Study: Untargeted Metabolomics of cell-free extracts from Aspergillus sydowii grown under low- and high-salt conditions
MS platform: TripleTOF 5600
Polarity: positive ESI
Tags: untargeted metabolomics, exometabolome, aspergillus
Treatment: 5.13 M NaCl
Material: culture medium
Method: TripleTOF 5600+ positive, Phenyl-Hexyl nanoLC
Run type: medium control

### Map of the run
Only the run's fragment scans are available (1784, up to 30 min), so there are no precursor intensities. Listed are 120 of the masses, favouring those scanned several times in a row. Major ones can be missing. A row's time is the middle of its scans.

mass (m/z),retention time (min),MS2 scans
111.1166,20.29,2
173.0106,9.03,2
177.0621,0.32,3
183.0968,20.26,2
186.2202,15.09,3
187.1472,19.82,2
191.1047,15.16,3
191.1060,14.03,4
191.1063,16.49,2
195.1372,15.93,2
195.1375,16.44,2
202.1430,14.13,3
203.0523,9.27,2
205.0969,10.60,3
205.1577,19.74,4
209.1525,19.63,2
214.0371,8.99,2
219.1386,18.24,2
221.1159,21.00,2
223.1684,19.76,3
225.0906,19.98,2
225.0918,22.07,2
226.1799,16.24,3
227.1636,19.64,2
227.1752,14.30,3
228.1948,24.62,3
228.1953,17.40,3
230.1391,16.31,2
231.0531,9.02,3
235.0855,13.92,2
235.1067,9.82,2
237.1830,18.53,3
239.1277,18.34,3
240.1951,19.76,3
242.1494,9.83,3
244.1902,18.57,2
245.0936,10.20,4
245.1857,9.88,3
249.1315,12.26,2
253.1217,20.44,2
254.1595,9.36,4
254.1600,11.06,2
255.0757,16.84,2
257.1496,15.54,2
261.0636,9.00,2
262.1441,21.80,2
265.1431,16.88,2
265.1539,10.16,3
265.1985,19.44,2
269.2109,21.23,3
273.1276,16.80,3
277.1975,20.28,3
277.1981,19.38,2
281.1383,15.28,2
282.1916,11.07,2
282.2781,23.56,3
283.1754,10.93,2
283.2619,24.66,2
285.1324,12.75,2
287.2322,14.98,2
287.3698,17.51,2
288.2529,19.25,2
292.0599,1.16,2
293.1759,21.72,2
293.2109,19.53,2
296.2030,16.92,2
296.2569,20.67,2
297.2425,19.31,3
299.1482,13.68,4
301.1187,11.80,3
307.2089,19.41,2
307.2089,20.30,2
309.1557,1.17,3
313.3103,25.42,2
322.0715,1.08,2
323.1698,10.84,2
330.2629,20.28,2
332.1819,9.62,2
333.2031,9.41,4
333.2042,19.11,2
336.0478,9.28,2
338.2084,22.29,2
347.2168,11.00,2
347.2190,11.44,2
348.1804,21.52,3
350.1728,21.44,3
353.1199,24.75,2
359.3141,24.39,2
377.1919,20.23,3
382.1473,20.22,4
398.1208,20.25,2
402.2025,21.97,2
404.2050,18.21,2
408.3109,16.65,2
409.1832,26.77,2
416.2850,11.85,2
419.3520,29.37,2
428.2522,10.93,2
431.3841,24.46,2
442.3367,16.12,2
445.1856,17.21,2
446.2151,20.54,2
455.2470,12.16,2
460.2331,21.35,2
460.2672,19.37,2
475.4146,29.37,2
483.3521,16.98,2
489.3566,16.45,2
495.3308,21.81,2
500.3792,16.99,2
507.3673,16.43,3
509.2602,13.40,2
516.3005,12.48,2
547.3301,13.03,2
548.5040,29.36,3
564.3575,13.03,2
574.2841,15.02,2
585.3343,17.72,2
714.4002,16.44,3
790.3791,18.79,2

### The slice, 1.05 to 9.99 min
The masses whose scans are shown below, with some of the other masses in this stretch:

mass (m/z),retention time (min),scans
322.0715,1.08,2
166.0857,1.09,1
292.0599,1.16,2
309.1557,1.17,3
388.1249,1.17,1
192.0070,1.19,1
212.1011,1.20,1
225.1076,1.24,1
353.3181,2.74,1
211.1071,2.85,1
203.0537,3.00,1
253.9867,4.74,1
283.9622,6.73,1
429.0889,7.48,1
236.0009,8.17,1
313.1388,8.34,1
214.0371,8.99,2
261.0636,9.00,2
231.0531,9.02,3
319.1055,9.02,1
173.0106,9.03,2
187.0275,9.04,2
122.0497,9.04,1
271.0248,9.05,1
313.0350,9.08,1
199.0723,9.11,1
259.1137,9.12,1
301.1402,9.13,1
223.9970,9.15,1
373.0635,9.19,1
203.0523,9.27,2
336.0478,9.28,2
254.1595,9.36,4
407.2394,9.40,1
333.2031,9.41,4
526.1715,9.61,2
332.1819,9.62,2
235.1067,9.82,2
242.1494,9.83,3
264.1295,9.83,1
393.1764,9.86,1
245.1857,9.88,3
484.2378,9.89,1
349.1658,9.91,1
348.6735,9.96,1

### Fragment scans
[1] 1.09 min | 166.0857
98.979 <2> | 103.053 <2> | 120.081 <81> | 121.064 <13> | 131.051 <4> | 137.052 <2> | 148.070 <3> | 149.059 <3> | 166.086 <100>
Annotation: C9H11NO2, seen as [M+H]+; assigned to Phenylalanine, NC(Cc1ccccc1)C(=O)O. Confidence 0.91.
Possible structures for C9H11NO2 [M+H]+ (probability): 91% Phenylalanine, NC(Cc1ccccc1)C(=O)O; 9% other
Assigned peaks: 120.081 C8H10N+ phenylalanine immonium; 121.064 C8H9O+ (loss of CH3NO); 131.051 C9H7O+ (loss of H2O + NH3); 166.086 C9H12NO2+ (precursor)

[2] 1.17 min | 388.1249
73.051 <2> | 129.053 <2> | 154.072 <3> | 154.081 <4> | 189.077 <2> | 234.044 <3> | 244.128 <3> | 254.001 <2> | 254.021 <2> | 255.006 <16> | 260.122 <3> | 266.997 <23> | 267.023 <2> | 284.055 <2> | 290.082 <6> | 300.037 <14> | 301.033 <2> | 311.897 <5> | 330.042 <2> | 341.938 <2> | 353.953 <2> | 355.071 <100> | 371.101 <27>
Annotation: Reads as siloxane background ion. Confidence 0.95.

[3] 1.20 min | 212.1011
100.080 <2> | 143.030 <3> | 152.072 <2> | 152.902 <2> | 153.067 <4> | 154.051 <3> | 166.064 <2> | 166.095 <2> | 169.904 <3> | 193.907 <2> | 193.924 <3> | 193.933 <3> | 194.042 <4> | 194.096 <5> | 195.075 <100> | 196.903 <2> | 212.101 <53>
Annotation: Losses from the precursor: NH3 to 195.075. Tentative formulas, best first: C9H14N3O3+, score 0.79. The first would be C9H13N3O3 as [M+H]+. If C9H14N3O3+: peaks explained: 195.075 C9H11N2O3+, 153.067 C7H9N2O2+. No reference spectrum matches.

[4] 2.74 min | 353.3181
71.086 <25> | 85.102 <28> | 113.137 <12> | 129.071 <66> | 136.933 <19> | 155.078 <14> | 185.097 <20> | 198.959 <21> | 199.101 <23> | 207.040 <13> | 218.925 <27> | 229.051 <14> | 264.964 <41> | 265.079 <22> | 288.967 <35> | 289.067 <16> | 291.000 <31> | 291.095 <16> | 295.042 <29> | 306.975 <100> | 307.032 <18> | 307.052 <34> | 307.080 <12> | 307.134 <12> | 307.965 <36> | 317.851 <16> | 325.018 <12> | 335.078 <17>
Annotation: By mass alone: 85.102 C6H13+, 71.086 C5H11+. Formula: undetermined. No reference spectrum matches.

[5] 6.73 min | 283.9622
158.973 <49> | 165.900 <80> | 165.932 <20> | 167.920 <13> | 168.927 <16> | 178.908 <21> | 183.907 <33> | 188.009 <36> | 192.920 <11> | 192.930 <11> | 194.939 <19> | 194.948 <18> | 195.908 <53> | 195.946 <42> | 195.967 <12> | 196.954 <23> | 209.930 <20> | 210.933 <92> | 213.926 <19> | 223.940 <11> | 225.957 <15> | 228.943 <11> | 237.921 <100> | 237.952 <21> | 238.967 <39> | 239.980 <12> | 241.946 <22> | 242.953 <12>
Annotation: Losses from the precursor: C2H6O to 237.921, C2H4O2 to 223.940. Formula: undetermined. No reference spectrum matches.

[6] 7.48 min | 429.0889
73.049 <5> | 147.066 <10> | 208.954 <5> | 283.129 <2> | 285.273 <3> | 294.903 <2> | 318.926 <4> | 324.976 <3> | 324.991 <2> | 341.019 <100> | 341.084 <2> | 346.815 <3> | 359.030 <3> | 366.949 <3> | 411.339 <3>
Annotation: Reads as siloxane background ion. Confidence 0.95.

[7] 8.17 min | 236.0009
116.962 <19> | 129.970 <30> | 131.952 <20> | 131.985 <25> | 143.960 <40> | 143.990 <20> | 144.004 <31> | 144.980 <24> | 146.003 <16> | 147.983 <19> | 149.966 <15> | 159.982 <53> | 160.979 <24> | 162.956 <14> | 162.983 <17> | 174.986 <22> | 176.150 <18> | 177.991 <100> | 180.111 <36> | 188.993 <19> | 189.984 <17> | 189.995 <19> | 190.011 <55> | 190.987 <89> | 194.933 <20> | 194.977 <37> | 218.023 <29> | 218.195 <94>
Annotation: Losses from the precursor: CH2O2 to 189.995. Formula: undetermined. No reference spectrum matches.

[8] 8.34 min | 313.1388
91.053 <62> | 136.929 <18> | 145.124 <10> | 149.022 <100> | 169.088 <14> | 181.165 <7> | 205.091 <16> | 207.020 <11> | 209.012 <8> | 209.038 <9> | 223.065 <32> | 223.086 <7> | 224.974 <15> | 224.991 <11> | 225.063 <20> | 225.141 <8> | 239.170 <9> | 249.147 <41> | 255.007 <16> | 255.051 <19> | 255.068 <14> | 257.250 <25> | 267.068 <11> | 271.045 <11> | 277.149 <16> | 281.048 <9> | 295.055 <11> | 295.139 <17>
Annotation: Tentative formulas, best first: C14H21N2O6+, score 0.09. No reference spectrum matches.

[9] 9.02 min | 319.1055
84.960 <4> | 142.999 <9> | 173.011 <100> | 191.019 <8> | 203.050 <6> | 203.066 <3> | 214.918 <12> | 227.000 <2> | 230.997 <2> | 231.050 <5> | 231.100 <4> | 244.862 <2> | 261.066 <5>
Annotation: Tentative formulas, best first: C12H20N2O6P+, score 0.09. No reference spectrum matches.

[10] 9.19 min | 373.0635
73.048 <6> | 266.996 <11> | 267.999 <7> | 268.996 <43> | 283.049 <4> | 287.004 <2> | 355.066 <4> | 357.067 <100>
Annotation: Tentative formulas, best first: C13H17N4O5S2+, score 0.15. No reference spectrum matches.

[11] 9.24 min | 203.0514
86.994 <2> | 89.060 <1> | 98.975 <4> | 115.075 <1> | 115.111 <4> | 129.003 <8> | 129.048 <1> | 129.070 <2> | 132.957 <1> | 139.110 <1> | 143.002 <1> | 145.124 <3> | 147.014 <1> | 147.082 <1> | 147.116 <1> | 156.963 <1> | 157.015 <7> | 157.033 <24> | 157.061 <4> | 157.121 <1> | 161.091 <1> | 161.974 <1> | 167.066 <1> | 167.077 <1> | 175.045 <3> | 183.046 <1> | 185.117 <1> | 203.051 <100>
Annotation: By mass alone: 129.070 C10H9+, 89.060 C4H9O2+. Formula: undetermined. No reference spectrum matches.

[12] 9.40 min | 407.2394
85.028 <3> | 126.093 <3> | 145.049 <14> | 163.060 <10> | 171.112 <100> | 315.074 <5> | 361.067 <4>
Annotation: Tentative formulas, best first: C18H35N2O8+, score 0.17. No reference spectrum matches.

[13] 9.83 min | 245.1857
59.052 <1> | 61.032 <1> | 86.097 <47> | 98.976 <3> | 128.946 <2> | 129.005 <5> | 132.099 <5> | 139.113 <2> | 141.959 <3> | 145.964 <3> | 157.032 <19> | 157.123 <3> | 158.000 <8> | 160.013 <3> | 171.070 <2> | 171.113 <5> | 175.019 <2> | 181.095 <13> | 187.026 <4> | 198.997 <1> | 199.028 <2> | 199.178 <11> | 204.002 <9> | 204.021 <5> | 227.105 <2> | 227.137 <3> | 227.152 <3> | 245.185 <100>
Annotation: Ion C12H25N2O3+, likely [M+H]+ of C12H24N2O3; structure open.

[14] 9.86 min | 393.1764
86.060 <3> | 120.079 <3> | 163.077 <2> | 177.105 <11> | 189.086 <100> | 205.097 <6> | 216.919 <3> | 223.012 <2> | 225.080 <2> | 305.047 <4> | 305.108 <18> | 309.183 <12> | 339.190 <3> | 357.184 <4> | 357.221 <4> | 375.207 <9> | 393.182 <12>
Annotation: Ion C18H25N4O6+, likely [M+H]+ of C18H24N4O6; structure open. Confidence 0.93. Class: Carboxylic acids and derivatives. This scan alone may not settle the call.
Possible structures for C18H24N4O6 [M+H]+ (probability): 17% NC(Cc1ccccc1)C(=O)NCC(=O)N1CC(O)CC1C(=O)NCC(=O)O (in silico); 3% NCC(=O)NC(Cc1ccccc1)C(=O)N1CC(O)CC1C(=O)NCC(=O)O (in silico); 80% other
Assigned peaks: 189.086 C7H13N2O4+; 205.097 C11H13N2O2+; 309.183 C16H25N2O4+ (loss of C2N2O2)

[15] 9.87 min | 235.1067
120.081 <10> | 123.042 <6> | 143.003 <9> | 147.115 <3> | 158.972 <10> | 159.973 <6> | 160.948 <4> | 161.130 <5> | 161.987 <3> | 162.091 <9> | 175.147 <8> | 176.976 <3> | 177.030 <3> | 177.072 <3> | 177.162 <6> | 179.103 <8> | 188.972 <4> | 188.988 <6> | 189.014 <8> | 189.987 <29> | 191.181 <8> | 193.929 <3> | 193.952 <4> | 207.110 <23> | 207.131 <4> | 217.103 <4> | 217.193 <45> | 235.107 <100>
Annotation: By mass alone: 120.081 C8H10N+. Commonly read as 120.081 (phenylalanine immonium), though other structures fit. Formula: undetermined. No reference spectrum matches.

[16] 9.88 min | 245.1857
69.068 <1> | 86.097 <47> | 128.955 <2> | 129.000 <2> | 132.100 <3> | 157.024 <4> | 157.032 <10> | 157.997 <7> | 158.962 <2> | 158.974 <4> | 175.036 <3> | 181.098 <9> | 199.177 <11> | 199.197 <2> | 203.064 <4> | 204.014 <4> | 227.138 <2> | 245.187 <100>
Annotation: Ion C12H25N2O3+, likely [M+H]+ of C12H24N2O3; structure open. Confidence 0.96. Class: Carboxylic acids and derivatives.
Possible structures for C12H24N2O3 [M+H]+ (probability): 8% Leucylleucine, CC(C)CC(N)C(=O)NC(CC(C)C)C(=O)O; 5% H-Leu-Ile-OH, CCC(C)C(NC(=O)C(N)CC(C)C)C(=O)O; 3% H-Ile-Leu-OH, CCC(C)C(N)C(=O)NC(CC(C)C)C(=O)O; 84% other
Assigned peaks: 86.097 C5H12N+; 245.187 C12H25N2O3+ (precursor)

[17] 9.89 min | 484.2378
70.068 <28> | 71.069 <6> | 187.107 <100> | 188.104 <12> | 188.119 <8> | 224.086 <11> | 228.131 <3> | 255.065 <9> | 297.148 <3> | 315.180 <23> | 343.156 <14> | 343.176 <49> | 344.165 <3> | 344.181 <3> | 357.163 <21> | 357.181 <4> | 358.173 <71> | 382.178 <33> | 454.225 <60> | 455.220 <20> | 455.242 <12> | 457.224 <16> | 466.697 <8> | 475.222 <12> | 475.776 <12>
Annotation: Losses from the precursor: HCN to 457.224, CH2O to 454.225. Formula: undetermined. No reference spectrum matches.

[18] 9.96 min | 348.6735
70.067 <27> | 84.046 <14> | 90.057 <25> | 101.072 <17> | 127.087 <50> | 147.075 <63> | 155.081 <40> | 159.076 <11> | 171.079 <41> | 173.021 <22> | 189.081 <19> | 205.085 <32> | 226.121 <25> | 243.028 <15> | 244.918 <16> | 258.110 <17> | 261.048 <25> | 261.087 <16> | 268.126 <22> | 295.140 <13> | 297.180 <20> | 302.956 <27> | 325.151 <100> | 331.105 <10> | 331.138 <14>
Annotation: By mass alone: 101.072 C4H9N2O+, 84.046 C4H6NO+, 70.067 C4H8N+. Commonly read as 70.067 (proline immonium), though other structures fit. Formula: undetermined. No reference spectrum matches.

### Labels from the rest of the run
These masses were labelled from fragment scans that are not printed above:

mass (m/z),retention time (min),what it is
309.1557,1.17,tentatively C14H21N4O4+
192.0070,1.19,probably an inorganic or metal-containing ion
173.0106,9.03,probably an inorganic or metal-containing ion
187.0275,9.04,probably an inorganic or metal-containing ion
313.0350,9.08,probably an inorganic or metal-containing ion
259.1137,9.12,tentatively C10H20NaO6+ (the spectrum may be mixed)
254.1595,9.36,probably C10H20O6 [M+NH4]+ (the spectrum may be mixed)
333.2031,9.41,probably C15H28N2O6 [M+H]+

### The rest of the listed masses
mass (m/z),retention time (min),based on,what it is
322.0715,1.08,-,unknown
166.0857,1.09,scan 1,"Phenylalanine, C9H11NO2 [M+H]+"
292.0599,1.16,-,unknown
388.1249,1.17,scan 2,probably a siloxane background ion
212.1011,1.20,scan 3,unknown
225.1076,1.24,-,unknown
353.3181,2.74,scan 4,unknown
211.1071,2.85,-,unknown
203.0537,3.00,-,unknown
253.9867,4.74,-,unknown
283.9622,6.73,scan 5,unknown
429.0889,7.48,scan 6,probably a siloxane background ion
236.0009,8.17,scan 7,unknown
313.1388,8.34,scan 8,unknown
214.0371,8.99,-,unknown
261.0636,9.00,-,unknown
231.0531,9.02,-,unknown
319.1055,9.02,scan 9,unknown
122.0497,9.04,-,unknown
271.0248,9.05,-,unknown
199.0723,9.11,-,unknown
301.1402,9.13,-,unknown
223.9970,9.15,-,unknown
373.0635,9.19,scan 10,unknown
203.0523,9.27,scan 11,unknown
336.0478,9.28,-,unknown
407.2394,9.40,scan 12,unknown
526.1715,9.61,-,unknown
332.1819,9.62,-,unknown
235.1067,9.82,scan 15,unknown
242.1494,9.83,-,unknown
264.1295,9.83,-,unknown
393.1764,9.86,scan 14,probably C18H24N4O6 [M+H]+
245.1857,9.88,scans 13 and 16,probably C12H24N2O3 [M+H]+
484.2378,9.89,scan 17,unknown
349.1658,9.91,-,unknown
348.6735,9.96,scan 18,unknown